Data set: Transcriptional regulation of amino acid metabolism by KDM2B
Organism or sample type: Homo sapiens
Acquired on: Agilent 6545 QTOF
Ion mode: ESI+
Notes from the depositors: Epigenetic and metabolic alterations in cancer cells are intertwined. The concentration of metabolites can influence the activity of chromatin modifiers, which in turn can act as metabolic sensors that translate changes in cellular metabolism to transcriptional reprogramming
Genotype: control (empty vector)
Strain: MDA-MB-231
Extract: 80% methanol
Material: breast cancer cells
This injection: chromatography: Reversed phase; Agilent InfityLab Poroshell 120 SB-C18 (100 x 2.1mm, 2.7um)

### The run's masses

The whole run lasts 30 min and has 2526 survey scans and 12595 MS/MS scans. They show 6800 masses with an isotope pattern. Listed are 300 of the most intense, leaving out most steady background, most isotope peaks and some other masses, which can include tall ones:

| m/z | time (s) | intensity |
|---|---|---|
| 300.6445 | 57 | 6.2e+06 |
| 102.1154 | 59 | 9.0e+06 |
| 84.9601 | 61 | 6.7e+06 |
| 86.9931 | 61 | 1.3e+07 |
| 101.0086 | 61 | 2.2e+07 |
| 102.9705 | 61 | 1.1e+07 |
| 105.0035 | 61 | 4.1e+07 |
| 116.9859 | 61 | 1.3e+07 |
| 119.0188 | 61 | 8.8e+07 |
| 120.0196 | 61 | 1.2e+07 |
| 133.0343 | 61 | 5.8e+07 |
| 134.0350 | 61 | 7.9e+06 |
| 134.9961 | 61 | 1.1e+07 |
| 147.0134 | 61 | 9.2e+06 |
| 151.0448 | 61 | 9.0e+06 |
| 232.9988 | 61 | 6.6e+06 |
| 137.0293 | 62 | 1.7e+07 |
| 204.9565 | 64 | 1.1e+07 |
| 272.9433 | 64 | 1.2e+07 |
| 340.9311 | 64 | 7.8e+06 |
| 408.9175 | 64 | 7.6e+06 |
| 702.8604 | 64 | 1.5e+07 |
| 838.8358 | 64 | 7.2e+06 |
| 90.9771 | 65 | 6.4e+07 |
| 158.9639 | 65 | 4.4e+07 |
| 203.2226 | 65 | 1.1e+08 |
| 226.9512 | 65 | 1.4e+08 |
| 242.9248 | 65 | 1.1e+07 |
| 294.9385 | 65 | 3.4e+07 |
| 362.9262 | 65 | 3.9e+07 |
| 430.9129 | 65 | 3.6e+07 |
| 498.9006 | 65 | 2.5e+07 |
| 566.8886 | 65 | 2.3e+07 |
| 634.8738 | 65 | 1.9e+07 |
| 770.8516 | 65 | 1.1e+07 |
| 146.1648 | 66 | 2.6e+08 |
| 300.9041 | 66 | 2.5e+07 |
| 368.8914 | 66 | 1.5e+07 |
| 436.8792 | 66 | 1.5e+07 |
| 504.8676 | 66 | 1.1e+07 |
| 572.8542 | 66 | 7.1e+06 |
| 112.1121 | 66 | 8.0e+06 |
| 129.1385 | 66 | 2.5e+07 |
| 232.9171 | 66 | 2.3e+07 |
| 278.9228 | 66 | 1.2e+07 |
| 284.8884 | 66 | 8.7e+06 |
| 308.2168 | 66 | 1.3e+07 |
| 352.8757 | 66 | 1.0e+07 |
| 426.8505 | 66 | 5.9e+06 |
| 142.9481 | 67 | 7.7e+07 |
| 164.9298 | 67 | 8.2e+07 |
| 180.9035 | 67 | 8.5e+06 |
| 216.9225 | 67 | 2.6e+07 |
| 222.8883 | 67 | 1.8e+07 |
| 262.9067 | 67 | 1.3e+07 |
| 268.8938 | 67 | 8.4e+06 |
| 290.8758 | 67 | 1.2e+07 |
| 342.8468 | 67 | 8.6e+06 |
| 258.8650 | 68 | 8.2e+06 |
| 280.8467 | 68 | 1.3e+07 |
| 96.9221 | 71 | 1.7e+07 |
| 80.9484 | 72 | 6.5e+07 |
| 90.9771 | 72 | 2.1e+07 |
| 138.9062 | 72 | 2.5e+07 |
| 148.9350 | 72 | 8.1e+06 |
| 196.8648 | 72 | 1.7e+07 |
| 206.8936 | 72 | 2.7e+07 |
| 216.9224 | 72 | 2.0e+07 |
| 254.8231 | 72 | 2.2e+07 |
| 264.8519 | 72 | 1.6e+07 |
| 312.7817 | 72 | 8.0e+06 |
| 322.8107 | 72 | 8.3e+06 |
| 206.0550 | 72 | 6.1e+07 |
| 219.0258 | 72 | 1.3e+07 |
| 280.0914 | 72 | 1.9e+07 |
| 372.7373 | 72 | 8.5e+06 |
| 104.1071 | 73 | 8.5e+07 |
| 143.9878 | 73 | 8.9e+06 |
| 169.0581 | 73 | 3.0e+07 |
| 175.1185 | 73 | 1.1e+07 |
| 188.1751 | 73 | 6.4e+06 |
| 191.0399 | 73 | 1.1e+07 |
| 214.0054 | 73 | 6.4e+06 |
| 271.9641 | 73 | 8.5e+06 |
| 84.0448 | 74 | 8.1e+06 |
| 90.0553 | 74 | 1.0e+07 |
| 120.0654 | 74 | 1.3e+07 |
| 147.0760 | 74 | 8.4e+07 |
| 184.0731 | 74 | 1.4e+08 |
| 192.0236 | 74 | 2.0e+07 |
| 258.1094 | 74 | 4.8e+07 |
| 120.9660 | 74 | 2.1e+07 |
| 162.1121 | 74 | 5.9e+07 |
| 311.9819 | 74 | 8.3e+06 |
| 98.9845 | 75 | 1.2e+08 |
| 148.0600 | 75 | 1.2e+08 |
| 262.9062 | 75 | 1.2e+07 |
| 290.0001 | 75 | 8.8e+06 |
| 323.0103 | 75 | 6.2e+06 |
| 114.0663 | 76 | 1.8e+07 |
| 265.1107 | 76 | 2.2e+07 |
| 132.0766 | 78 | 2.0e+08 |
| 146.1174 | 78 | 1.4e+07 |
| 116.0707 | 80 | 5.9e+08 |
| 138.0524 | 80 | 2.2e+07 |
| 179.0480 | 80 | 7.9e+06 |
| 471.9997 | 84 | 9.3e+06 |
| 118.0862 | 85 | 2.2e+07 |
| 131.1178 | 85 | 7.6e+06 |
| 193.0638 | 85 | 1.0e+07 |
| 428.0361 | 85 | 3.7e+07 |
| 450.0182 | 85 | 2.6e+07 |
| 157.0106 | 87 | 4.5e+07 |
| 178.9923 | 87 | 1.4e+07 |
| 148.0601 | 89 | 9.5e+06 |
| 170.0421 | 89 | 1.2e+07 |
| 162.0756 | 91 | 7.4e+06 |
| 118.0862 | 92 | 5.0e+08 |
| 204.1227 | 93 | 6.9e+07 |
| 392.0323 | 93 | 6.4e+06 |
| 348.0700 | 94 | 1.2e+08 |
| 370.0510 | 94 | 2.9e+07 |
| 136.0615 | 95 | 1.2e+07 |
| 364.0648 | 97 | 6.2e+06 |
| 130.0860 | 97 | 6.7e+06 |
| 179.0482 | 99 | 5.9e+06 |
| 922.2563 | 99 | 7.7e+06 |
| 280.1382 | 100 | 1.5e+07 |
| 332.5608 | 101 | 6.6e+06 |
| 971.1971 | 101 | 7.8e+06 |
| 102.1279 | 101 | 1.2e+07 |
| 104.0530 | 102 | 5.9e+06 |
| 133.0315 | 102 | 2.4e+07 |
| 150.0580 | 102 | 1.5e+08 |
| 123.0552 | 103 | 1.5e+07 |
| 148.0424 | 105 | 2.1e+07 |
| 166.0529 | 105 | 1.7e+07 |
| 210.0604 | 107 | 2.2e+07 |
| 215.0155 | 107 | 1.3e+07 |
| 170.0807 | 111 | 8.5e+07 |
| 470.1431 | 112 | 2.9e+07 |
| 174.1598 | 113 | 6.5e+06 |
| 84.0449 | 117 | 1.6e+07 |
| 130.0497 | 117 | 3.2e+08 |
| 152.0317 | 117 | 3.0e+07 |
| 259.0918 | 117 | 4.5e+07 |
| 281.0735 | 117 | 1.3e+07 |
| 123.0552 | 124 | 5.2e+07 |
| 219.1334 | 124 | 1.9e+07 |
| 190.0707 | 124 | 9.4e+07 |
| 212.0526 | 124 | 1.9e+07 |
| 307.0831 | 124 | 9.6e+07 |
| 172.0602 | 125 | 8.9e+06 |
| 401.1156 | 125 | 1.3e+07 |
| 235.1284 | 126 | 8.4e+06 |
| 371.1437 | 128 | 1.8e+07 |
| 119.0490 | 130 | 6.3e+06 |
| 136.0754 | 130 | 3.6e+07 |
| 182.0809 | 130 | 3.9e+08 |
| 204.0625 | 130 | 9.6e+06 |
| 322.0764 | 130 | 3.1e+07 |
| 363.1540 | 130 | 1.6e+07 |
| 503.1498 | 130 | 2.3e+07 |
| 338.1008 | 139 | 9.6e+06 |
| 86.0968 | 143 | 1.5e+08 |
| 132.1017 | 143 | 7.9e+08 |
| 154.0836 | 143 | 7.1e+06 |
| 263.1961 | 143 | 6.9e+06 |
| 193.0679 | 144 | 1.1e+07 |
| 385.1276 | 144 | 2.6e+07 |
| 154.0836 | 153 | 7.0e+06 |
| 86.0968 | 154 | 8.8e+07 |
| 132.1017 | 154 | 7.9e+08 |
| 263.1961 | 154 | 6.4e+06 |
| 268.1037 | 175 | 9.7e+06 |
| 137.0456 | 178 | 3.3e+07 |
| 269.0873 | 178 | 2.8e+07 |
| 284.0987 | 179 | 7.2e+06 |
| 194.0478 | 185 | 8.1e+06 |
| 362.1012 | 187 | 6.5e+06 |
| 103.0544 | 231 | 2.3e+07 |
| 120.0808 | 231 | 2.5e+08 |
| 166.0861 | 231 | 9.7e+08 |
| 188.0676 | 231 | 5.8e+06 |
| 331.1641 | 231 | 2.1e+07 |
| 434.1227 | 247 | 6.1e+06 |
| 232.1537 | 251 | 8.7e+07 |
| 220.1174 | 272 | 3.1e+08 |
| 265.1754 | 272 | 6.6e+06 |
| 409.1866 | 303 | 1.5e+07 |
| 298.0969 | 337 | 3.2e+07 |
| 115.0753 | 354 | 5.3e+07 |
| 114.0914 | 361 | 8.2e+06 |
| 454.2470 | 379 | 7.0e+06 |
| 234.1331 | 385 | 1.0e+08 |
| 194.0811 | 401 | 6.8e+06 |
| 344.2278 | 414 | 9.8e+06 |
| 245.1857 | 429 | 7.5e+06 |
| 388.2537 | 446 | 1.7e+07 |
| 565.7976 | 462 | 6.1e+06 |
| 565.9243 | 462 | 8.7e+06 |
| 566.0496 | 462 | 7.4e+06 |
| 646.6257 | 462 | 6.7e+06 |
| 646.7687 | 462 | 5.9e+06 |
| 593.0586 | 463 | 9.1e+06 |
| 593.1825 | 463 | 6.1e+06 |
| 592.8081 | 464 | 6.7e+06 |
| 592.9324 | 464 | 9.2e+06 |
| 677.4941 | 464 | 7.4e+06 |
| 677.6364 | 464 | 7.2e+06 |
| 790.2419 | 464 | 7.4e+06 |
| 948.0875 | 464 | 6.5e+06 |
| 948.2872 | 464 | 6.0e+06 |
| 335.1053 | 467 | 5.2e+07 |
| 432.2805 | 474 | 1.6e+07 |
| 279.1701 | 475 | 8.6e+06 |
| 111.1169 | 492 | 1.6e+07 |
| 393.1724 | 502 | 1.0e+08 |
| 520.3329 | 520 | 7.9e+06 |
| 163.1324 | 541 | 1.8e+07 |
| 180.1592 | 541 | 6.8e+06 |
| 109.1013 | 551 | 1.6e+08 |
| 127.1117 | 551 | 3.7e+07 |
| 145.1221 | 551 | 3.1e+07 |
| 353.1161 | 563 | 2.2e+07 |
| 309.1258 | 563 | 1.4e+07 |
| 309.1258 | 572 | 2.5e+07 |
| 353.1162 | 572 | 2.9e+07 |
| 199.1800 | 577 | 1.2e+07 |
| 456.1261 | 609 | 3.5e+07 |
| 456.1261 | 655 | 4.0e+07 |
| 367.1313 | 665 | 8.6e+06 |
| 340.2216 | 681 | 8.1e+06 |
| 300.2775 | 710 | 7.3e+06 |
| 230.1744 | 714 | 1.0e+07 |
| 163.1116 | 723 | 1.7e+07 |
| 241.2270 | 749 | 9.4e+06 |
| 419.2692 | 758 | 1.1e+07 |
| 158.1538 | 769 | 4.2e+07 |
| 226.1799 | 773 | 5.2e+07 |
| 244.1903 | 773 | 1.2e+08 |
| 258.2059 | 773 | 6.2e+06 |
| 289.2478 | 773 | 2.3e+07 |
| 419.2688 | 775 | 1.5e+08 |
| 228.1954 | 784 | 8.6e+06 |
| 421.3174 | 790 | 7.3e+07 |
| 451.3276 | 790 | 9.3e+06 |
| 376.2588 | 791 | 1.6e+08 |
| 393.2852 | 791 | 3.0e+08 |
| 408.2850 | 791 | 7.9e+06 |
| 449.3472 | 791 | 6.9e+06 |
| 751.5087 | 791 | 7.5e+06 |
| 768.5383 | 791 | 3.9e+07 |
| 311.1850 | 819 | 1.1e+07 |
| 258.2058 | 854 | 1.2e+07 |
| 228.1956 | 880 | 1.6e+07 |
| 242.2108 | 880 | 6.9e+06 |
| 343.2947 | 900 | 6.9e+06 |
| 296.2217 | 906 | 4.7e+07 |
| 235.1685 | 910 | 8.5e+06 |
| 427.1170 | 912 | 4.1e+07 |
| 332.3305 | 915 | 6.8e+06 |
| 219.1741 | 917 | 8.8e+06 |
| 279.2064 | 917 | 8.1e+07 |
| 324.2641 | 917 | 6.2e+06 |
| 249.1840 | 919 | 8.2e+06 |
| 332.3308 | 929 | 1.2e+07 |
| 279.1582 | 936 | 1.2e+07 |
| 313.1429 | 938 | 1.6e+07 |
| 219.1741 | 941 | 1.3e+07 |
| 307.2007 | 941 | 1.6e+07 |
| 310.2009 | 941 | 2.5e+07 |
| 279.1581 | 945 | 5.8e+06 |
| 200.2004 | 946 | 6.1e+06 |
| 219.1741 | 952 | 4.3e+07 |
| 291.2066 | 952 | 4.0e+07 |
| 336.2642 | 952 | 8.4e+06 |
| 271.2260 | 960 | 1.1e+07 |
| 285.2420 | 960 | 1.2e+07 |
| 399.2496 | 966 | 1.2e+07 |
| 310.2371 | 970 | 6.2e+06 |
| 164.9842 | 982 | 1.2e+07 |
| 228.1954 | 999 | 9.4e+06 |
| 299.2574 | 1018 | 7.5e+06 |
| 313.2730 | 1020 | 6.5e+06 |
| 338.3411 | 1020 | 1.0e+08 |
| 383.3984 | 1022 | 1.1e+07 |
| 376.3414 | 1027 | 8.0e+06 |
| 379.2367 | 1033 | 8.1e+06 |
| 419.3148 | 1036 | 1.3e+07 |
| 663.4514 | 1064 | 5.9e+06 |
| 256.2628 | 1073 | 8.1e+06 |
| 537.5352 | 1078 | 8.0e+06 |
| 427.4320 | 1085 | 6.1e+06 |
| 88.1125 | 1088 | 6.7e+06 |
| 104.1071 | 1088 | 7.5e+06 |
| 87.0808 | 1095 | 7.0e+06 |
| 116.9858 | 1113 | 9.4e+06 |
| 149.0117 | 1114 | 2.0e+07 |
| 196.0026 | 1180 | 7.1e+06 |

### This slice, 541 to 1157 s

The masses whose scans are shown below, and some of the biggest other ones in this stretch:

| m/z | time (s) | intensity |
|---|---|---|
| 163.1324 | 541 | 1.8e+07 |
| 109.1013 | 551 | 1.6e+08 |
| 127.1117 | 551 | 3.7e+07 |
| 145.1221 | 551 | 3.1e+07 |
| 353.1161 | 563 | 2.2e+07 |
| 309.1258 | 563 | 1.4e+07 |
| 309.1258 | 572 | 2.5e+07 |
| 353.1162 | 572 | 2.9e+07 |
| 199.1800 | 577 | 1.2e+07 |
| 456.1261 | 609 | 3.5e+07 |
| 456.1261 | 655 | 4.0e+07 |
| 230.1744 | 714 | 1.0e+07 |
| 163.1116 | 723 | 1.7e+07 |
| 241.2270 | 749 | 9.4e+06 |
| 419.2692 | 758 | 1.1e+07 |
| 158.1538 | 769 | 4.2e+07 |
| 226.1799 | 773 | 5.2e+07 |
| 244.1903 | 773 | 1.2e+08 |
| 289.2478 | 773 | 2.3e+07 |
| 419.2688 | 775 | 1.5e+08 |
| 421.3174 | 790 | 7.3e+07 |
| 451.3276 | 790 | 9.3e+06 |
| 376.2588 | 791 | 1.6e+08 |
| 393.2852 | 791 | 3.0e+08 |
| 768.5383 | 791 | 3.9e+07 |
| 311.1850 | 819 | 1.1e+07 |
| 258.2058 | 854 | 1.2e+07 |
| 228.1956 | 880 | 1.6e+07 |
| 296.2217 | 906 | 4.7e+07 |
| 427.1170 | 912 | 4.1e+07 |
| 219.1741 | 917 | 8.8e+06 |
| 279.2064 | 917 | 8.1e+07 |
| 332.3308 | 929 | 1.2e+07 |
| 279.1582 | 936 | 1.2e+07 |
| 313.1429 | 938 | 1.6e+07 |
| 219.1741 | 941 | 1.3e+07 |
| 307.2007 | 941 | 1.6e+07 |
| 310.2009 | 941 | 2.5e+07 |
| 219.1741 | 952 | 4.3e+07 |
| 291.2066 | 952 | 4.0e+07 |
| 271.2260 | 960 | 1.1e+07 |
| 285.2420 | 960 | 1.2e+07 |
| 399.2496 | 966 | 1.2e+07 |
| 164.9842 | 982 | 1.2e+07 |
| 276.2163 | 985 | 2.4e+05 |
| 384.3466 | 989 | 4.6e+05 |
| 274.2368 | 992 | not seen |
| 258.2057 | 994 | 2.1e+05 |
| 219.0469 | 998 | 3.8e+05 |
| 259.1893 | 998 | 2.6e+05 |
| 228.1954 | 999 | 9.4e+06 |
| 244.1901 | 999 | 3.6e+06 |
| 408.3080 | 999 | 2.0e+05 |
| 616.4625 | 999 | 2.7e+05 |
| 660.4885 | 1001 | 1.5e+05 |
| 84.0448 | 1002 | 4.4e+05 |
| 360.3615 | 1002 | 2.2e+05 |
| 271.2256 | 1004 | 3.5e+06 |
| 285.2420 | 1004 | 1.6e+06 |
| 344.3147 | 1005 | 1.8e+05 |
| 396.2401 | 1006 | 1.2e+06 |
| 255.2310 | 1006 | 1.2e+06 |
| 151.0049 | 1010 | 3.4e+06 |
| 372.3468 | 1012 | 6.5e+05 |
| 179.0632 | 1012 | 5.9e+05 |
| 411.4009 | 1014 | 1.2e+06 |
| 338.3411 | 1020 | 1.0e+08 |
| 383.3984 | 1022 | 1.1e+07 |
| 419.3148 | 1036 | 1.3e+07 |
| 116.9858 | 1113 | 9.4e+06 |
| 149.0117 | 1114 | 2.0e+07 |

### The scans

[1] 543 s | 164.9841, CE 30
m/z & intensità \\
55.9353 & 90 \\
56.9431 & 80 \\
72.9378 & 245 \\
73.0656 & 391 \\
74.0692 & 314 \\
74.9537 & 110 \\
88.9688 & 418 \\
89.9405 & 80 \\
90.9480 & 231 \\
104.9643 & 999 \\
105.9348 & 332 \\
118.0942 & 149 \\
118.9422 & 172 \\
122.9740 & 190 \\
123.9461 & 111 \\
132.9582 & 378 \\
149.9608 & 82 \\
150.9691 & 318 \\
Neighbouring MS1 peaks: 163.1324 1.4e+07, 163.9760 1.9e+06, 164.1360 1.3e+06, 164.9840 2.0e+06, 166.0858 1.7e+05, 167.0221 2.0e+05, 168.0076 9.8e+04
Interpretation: Reads as inorganic or metal-containing ion. Confidence 0.80.

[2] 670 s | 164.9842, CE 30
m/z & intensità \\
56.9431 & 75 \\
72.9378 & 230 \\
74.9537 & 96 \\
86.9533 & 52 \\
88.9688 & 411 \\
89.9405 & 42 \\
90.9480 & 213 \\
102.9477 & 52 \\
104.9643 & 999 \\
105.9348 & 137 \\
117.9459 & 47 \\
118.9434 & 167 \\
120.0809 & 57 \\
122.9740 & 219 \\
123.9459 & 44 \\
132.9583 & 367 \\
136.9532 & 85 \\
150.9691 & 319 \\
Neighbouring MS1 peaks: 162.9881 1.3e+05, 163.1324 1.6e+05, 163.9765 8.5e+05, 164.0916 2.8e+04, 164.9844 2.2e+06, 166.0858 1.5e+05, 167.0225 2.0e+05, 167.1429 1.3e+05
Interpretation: Reads as inorganic or metal-containing ion. Confidence 0.80.

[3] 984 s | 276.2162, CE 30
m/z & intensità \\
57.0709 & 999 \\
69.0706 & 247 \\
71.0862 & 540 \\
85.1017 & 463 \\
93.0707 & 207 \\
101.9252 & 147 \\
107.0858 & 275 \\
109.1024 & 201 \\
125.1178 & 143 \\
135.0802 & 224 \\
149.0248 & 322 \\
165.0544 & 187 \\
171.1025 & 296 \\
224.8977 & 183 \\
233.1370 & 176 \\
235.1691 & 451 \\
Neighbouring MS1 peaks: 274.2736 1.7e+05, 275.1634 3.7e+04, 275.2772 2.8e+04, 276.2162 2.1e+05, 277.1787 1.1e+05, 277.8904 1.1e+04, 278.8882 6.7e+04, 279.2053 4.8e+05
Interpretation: Tentative composition C14H30NO4+. Confidence 0.80.

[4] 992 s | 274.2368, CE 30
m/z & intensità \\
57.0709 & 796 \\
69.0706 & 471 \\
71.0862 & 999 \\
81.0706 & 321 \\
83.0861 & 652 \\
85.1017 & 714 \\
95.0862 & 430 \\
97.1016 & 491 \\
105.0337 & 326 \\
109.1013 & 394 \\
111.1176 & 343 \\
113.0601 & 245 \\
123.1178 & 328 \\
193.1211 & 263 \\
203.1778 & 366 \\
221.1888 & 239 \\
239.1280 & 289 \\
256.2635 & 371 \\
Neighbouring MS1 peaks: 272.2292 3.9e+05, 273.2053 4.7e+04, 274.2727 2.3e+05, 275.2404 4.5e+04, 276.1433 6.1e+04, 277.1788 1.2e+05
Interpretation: Likely formula C15H28O3 ([M+NH4]+, ion C15H32NO3+). Confidence 0.84.

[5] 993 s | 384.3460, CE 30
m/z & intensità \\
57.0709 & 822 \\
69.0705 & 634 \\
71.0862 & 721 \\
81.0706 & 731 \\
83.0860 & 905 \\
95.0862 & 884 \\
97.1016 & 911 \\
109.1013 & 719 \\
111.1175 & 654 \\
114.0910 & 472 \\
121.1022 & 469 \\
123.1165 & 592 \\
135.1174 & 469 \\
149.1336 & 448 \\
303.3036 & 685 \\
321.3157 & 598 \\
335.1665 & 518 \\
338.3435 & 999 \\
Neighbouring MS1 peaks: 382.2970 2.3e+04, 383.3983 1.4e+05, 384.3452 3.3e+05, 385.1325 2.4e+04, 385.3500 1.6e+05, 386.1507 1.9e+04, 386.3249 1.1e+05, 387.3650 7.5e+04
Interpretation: Likely formula C23H45NO3 ([M+H]+, ion C23H46NO3+). Confidence 0.95.
Structure candidates for C23H45NO3 [M+H]+, most likely first: 0.13 23-amino-23-oxotricosanoic acid, NC(=O)CCCCCCCCCCCCCCCCCCCCCC(=O)O; 0.87 other

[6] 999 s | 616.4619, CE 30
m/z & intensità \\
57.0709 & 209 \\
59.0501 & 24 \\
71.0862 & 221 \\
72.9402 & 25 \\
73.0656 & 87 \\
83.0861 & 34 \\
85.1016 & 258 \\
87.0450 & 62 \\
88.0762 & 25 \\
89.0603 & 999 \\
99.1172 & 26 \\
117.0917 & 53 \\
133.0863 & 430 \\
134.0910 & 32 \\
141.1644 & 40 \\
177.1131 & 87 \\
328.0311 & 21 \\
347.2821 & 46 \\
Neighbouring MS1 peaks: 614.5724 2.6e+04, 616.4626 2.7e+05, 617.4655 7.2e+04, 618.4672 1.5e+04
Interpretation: Likely formula C30H62O11 ([M+NH4]+, ion C30H66NO11+). Confidence 0.98.
Structure candidates for C30H62O11 [M+NH4]+, most likely first: 0.46 CCCCCCCCCCOCCOCCOCCOCCOCCOCCOCCOCCOCCOCCO; 0.54 other

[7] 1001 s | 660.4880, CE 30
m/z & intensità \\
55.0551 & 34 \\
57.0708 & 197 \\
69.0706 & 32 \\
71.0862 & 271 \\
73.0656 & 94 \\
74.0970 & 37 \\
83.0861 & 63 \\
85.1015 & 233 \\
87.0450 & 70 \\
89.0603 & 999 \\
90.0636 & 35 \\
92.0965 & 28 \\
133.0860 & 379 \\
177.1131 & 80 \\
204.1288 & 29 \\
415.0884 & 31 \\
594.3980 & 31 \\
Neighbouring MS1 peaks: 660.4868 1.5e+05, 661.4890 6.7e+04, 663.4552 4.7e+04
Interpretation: [M+NH4]+ of C32H66O12; a weak lead is CCCCCCCCCCOCCOCCOCCOCCOCCOCCOCCOCCOCCOCCOCCO or something close to it. Confidence 0.60.

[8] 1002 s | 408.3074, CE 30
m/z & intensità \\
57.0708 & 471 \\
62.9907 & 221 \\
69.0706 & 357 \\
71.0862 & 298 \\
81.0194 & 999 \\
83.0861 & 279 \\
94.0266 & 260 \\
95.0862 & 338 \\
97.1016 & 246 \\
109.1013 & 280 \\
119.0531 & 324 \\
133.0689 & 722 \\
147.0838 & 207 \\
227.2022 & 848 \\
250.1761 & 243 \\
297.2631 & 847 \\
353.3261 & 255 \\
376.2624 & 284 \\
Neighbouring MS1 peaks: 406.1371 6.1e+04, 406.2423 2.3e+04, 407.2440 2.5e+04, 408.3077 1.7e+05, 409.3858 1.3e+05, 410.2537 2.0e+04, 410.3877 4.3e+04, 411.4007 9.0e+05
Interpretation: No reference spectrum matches. No formula scored well. Fragments with one fitting formula: 109.1013 C8H13+, 95.0862 C7H11+, 83.0861 C6H11+, 71.0862 C5H11+, 69.0706 C5H9+.

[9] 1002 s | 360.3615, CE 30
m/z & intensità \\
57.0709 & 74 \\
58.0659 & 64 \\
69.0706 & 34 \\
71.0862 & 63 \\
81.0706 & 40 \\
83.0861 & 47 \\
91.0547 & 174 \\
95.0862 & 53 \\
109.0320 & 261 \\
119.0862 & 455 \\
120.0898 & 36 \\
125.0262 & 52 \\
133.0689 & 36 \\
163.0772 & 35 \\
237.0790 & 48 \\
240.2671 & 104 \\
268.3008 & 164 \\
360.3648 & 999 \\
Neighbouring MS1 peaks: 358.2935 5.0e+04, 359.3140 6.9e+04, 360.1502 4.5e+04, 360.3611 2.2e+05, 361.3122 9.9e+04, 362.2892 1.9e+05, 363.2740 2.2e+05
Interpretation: Composition C25H46N+; not identified further. Confidence 0.99.

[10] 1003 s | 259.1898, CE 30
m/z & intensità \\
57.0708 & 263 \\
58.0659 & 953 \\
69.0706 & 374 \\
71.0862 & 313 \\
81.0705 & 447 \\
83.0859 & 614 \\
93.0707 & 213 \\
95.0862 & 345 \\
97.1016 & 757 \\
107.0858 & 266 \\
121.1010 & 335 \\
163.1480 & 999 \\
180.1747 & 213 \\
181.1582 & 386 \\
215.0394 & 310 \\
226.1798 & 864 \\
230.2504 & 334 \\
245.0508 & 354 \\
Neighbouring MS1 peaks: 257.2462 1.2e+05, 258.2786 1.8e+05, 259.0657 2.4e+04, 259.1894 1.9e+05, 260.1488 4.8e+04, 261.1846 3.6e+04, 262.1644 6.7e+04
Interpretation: Likely formula C14H26O4 ([M+H]+, ion C14H27O4+). Confidence 0.97.

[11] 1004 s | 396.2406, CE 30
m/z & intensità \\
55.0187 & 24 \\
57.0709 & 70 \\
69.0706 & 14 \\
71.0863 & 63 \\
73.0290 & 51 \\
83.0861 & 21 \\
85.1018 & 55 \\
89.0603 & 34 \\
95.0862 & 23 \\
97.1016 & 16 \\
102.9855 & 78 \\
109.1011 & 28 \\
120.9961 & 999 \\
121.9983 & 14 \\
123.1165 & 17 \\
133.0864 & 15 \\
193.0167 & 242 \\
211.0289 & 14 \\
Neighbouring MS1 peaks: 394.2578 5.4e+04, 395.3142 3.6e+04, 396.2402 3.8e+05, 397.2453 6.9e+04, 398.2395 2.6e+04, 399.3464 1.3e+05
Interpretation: Likely formula C18H34O6S ([M+NH4]+, ion C18H38NO6S+). Confidence 0.96. Class: Carboxylic acids and derivatives.
Structure candidates for C18H34O6S [M+NH4]+, most likely first: 0.17 CCCCCCCCCCCCOC(=O)CCS(=O)(=O)CCC(=O)O (in silico); 0.83 other

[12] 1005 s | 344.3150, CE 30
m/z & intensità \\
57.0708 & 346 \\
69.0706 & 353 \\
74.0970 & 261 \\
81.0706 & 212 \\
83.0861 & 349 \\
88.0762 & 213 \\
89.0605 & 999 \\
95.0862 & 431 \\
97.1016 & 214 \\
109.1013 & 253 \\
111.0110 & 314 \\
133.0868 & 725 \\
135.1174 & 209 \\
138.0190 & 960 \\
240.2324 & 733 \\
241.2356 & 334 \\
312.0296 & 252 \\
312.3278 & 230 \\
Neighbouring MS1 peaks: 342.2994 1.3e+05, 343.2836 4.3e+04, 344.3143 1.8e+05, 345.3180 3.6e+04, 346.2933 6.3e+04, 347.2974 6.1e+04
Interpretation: Composition C20H42NO3+; not identified further. Confidence 0.93.

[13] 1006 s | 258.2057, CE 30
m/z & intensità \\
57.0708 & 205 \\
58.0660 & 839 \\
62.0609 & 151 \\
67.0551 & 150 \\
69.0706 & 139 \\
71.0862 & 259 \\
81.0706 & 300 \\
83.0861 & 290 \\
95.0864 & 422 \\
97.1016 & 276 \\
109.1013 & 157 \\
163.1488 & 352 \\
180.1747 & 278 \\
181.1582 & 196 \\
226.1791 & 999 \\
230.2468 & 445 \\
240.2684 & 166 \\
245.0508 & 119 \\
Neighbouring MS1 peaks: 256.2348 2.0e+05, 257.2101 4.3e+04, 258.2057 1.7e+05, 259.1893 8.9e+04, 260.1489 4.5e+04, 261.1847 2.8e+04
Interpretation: Composition C14H28NO3+; not identified further. Confidence 0.99.

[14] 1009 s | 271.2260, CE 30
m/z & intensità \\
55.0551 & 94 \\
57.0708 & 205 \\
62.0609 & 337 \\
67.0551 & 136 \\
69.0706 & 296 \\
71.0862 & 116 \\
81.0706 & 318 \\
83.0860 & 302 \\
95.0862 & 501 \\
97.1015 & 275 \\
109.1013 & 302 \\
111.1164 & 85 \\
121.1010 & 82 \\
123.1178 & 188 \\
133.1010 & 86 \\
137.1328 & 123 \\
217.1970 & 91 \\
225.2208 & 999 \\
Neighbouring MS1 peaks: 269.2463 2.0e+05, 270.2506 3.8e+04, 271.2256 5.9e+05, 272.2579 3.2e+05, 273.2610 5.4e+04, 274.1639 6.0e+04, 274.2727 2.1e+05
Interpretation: Likely formula C16H30O3 ([M+H]+, ion C16H31O3+). Confidence 0.96. Class: Fatty Acyls.
Structure candidates for C16H30O3 [M+H]+, most likely first: 0.38 5-Oxohexadecanoic acid, CCCCCCCCCCCC(=O)CCCC(=O)O; 0.62 other

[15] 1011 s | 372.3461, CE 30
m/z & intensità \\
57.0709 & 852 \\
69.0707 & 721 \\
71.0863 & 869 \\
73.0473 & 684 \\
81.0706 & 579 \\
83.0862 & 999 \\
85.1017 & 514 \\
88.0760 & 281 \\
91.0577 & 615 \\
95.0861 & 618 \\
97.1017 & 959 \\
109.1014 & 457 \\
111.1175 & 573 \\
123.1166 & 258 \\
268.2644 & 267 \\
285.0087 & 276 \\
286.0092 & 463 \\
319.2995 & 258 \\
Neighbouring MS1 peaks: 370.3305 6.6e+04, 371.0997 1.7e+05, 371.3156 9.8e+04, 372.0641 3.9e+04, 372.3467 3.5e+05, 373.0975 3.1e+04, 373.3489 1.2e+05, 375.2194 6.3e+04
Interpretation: Composition C22H46NO3+; not identified further. Confidence 0.93.

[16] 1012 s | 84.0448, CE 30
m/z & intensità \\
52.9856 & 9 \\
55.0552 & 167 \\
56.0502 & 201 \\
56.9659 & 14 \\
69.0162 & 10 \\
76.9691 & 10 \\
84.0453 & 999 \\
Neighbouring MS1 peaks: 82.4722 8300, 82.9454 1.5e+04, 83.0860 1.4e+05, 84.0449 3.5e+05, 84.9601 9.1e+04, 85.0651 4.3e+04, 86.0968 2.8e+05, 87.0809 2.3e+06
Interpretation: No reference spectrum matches. No formula scored well. Neutral losses: CO to 56.0502. Fragments with one fitting formula: 56.0502 C3H6N+.

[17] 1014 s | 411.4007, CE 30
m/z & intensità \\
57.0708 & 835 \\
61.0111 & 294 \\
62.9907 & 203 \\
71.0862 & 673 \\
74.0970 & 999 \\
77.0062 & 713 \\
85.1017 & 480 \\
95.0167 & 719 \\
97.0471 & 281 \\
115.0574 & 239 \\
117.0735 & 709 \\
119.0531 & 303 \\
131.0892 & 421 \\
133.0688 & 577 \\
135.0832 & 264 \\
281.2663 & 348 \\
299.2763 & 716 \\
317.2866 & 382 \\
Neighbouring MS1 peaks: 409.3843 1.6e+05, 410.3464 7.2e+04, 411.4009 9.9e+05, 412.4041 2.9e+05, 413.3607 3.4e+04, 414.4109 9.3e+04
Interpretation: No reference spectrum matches. No formula scored well. Fragments with one fitting formula: 85.1017 C6H13+, 74.0970 C4H12N+, 71.0862 C5H11+.

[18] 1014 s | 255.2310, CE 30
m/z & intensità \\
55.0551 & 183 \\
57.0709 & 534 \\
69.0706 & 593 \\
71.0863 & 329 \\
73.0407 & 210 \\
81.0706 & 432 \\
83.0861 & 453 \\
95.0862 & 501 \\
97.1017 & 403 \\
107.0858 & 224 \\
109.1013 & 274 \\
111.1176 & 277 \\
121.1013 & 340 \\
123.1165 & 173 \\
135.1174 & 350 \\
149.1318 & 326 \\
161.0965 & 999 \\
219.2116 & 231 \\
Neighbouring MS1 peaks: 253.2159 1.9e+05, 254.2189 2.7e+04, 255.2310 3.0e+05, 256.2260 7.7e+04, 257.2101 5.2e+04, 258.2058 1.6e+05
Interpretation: Composition C16H31O2+; not identified further. Confidence 1.00.

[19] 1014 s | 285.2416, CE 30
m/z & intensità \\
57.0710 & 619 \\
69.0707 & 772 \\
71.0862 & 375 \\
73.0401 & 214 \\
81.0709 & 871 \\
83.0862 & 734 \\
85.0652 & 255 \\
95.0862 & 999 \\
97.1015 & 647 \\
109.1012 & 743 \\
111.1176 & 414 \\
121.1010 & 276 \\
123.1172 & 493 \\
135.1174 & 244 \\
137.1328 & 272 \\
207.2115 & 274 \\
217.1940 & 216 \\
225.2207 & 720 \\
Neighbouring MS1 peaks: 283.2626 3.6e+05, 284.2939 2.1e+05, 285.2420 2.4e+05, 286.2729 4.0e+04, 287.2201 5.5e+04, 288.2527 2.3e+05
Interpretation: Likely formula C17H32O3 ([M+H]+, ion C17H33O3+). Confidence 0.88.
Structure candidates for C17H32O3 [M+H]+, most likely first: 0.10 methyl 12-oxohexadecanoate, CCCCC(=O)CCCCCCCCCCC(=O)OC; 0.03 methyl 11-oxohexadecanoate, CCCCCC(=O)CCCCCCCCCC(=O)OC; 0.87 other

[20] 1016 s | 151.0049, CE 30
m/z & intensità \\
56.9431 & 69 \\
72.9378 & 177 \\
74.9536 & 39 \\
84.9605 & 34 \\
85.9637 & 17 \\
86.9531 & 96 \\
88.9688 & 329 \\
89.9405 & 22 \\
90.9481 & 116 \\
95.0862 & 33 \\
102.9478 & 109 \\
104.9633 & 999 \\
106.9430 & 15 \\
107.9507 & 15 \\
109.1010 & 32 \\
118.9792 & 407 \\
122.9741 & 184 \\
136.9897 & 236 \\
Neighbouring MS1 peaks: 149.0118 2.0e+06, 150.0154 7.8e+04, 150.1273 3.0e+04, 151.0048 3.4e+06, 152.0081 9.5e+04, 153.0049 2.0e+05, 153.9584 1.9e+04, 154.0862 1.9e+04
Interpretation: Reads as inorganic or metal-containing ion. Confidence 0.80.

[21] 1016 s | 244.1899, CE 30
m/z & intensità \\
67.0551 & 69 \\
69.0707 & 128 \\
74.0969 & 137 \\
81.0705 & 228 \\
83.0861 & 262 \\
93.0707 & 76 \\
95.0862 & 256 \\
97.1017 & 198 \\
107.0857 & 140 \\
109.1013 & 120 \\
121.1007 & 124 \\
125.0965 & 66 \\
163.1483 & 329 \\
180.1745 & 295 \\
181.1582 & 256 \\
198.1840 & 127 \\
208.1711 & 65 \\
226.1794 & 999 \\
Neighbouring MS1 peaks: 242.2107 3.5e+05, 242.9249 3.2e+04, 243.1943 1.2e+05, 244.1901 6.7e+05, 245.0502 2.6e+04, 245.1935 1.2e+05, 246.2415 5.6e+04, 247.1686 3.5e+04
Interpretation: Likely formula C13H25NO3 ([M+H]+, ion C13H26NO3+). Confidence 0.95. Class: Fatty Acyls.
Structure candidates for C13H25NO3 [M+H]+, most likely first: 0.21 13-amino-13-oxotridecanoic acid, NC(=O)CCCCCCCCCCCC(=O)O (in silico); 0.79 other

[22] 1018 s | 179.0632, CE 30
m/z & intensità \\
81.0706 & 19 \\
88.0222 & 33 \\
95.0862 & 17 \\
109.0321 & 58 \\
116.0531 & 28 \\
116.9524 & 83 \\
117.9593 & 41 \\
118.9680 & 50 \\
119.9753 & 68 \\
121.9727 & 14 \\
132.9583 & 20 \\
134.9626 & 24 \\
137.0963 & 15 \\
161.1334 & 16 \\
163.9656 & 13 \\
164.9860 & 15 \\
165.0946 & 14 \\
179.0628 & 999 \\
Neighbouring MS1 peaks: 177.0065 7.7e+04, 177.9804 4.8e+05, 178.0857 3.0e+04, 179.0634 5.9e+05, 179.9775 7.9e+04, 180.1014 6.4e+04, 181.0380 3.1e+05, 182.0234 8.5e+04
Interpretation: Tentative composition C9H11N2S+. The call may need more than this one scan.

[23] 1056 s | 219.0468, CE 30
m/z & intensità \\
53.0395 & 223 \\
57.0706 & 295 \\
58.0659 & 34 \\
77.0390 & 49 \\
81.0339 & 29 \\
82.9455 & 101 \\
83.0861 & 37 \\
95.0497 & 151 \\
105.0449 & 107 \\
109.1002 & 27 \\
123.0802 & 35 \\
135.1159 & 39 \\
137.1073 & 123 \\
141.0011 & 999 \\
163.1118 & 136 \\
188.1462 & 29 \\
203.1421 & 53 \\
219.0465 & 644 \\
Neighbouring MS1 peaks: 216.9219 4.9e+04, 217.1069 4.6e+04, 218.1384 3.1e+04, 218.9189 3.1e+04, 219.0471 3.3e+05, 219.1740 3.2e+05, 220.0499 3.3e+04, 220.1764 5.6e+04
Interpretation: [M+H]+ of C12H10O2S, probably Diphenylsulfone, O=S(=O)(c1ccccc1)c1ccccc1. Confidence 0.90. Class: Benzene and substituted derivatives. The spectrum may be mixed.
Structure candidates for C12H10O2S [M+H]+, most likely first: 0.90 Diphenylsulfone, O=S(=O)(c1ccccc1)c1ccccc1; 0.10 other

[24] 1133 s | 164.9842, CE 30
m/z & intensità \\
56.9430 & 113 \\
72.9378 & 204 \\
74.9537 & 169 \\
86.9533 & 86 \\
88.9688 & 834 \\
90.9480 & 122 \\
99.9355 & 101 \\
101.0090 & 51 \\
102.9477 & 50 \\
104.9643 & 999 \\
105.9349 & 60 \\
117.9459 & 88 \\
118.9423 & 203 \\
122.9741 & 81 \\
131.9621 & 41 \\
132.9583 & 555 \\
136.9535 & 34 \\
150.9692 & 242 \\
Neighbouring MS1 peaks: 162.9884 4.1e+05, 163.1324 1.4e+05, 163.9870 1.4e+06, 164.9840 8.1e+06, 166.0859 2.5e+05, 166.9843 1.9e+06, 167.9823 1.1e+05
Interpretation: Reads as inorganic or metal-containing ion. Confidence 0.80.

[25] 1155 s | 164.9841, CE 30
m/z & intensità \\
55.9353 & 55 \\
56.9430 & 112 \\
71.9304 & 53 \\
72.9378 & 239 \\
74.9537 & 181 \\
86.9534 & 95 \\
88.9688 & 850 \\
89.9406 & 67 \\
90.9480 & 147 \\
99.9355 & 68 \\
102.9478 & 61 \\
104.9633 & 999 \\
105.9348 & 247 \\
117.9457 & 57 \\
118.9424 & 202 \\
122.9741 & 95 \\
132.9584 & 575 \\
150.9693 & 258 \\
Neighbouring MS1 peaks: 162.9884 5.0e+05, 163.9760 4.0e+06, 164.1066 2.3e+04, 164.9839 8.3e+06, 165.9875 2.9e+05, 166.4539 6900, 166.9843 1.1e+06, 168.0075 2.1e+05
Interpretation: Reads as inorganic or metal-containing ion. Confidence 0.80.

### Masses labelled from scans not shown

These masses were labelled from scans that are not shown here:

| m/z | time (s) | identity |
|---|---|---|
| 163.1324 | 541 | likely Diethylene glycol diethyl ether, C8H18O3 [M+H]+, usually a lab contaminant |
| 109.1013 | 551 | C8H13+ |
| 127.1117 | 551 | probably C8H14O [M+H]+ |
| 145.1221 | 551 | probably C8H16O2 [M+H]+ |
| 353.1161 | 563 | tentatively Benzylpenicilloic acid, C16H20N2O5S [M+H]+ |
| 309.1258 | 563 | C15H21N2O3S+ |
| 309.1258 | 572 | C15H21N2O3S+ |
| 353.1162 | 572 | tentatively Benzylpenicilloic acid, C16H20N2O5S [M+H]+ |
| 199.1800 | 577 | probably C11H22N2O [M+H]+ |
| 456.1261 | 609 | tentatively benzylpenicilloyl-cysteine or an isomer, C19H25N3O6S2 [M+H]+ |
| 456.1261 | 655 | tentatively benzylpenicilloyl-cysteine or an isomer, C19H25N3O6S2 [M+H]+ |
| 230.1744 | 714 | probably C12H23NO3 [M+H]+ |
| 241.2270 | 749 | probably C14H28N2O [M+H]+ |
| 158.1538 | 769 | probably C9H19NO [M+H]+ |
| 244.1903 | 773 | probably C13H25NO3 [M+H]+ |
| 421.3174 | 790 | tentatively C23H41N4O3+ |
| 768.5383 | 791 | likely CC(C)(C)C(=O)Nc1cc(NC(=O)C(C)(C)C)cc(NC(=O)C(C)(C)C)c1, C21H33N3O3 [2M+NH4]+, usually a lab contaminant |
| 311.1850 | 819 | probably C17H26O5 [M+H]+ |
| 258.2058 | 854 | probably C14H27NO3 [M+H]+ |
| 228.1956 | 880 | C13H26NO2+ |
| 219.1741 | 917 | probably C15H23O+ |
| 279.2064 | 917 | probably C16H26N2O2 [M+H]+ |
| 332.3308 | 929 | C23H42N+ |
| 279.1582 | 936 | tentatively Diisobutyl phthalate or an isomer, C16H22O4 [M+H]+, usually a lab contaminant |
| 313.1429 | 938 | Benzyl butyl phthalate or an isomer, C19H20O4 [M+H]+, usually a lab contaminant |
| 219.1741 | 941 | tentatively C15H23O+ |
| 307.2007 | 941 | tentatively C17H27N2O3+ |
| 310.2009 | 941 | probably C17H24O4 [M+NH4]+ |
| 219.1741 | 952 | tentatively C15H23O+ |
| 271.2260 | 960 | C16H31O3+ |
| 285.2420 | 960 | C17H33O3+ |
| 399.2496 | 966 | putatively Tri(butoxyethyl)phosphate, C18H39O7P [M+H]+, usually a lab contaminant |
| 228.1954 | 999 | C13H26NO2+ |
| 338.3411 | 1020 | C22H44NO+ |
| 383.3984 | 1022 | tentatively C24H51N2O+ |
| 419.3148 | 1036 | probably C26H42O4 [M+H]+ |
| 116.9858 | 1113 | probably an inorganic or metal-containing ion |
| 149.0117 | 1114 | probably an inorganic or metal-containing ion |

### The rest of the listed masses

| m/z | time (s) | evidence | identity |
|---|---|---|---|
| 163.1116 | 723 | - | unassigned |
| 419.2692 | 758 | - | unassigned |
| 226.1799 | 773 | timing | probably [M+H-H2O]+ of the molecule that gives 244.1903 (C13H25NO3) |
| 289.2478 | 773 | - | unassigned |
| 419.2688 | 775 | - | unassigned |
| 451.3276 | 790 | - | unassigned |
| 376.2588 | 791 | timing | probably [M+H]+ of the molecule that gives 768.5383 (C21H33N3O3), usually a lab contaminant |
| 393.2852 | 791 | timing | probably [M+NH4]+ of the molecule that gives 768.5383 (C21H33N3O3), usually a lab contaminant |
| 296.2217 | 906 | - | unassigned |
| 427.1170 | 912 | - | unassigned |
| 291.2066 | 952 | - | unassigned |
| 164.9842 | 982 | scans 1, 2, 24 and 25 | probably an inorganic or metal-containing ion |
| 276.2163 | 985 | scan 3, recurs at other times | tentatively C14H30NO4+ (perhaps background, or a peak's tail) |
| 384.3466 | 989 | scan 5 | probably C23H45NO3 [M+H]+ |
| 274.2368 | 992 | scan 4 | probably C15H28O3 [M+NH4]+ (not in the survey scan, so doubtful) |
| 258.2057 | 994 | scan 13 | C14H28NO3+ |
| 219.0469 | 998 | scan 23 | likely Diphenylsulfone, C12H10O2S [M+H]+ (the spectrum may be mixed), usually a lab contaminant |
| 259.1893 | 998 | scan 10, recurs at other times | probably C14H26O4 [M+H]+ (perhaps background, or a peak's tail) |
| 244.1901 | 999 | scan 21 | probably C13H25NO3 [M+H]+ |
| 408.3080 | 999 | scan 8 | unassigned |
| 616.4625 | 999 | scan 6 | probably C30H62O11 [M+NH4]+ |
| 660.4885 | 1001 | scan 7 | tentatively CCCCCCCCCCOCCOCCOCCOCCOCCOCCOCCOCCOCCOCCOCCO or an isomer, C32H66O12 [M+NH4]+, usually a lab contaminant |
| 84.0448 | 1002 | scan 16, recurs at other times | unassigned (perhaps background, or a peak's tail) |
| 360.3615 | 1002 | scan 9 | C25H46N+ |
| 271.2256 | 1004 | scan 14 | probably C16H30O3 [M+H]+ |
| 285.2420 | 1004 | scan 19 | probably C17H32O3 [M+H]+ |
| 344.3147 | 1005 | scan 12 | C20H42NO3+ |
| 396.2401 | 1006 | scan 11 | probably C18H34O6S [M+NH4]+ |
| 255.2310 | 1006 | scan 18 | C16H31O2+ |
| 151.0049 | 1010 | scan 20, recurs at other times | probably an inorganic or metal-containing ion (perhaps background, or a peak's tail) |
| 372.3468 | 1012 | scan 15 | C22H46NO3+ |
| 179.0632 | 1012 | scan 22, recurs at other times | tentatively C9H11N2S+ (perhaps background, or a peak's tail) |
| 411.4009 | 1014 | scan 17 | unassigned |

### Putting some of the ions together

- At 773 s, 2 masses probably come from one molecule, C13H25NO3: 244.1903 [M+H]+ and 226.1799 [M+H-H2O]+.
- At 791 s, 3 masses probably come from one molecule, likely CC(C)(C)C(=O)Nc1cc(NC(=O)C(C)(C)C)cc(NC(=O)C(C)(C)C)c1 (C21H33N3O3), usually a lab contaminant: 768.5383 [2M+NH4]+, 376.2588 [M+H]+ and 393.2852 [M+NH4]+.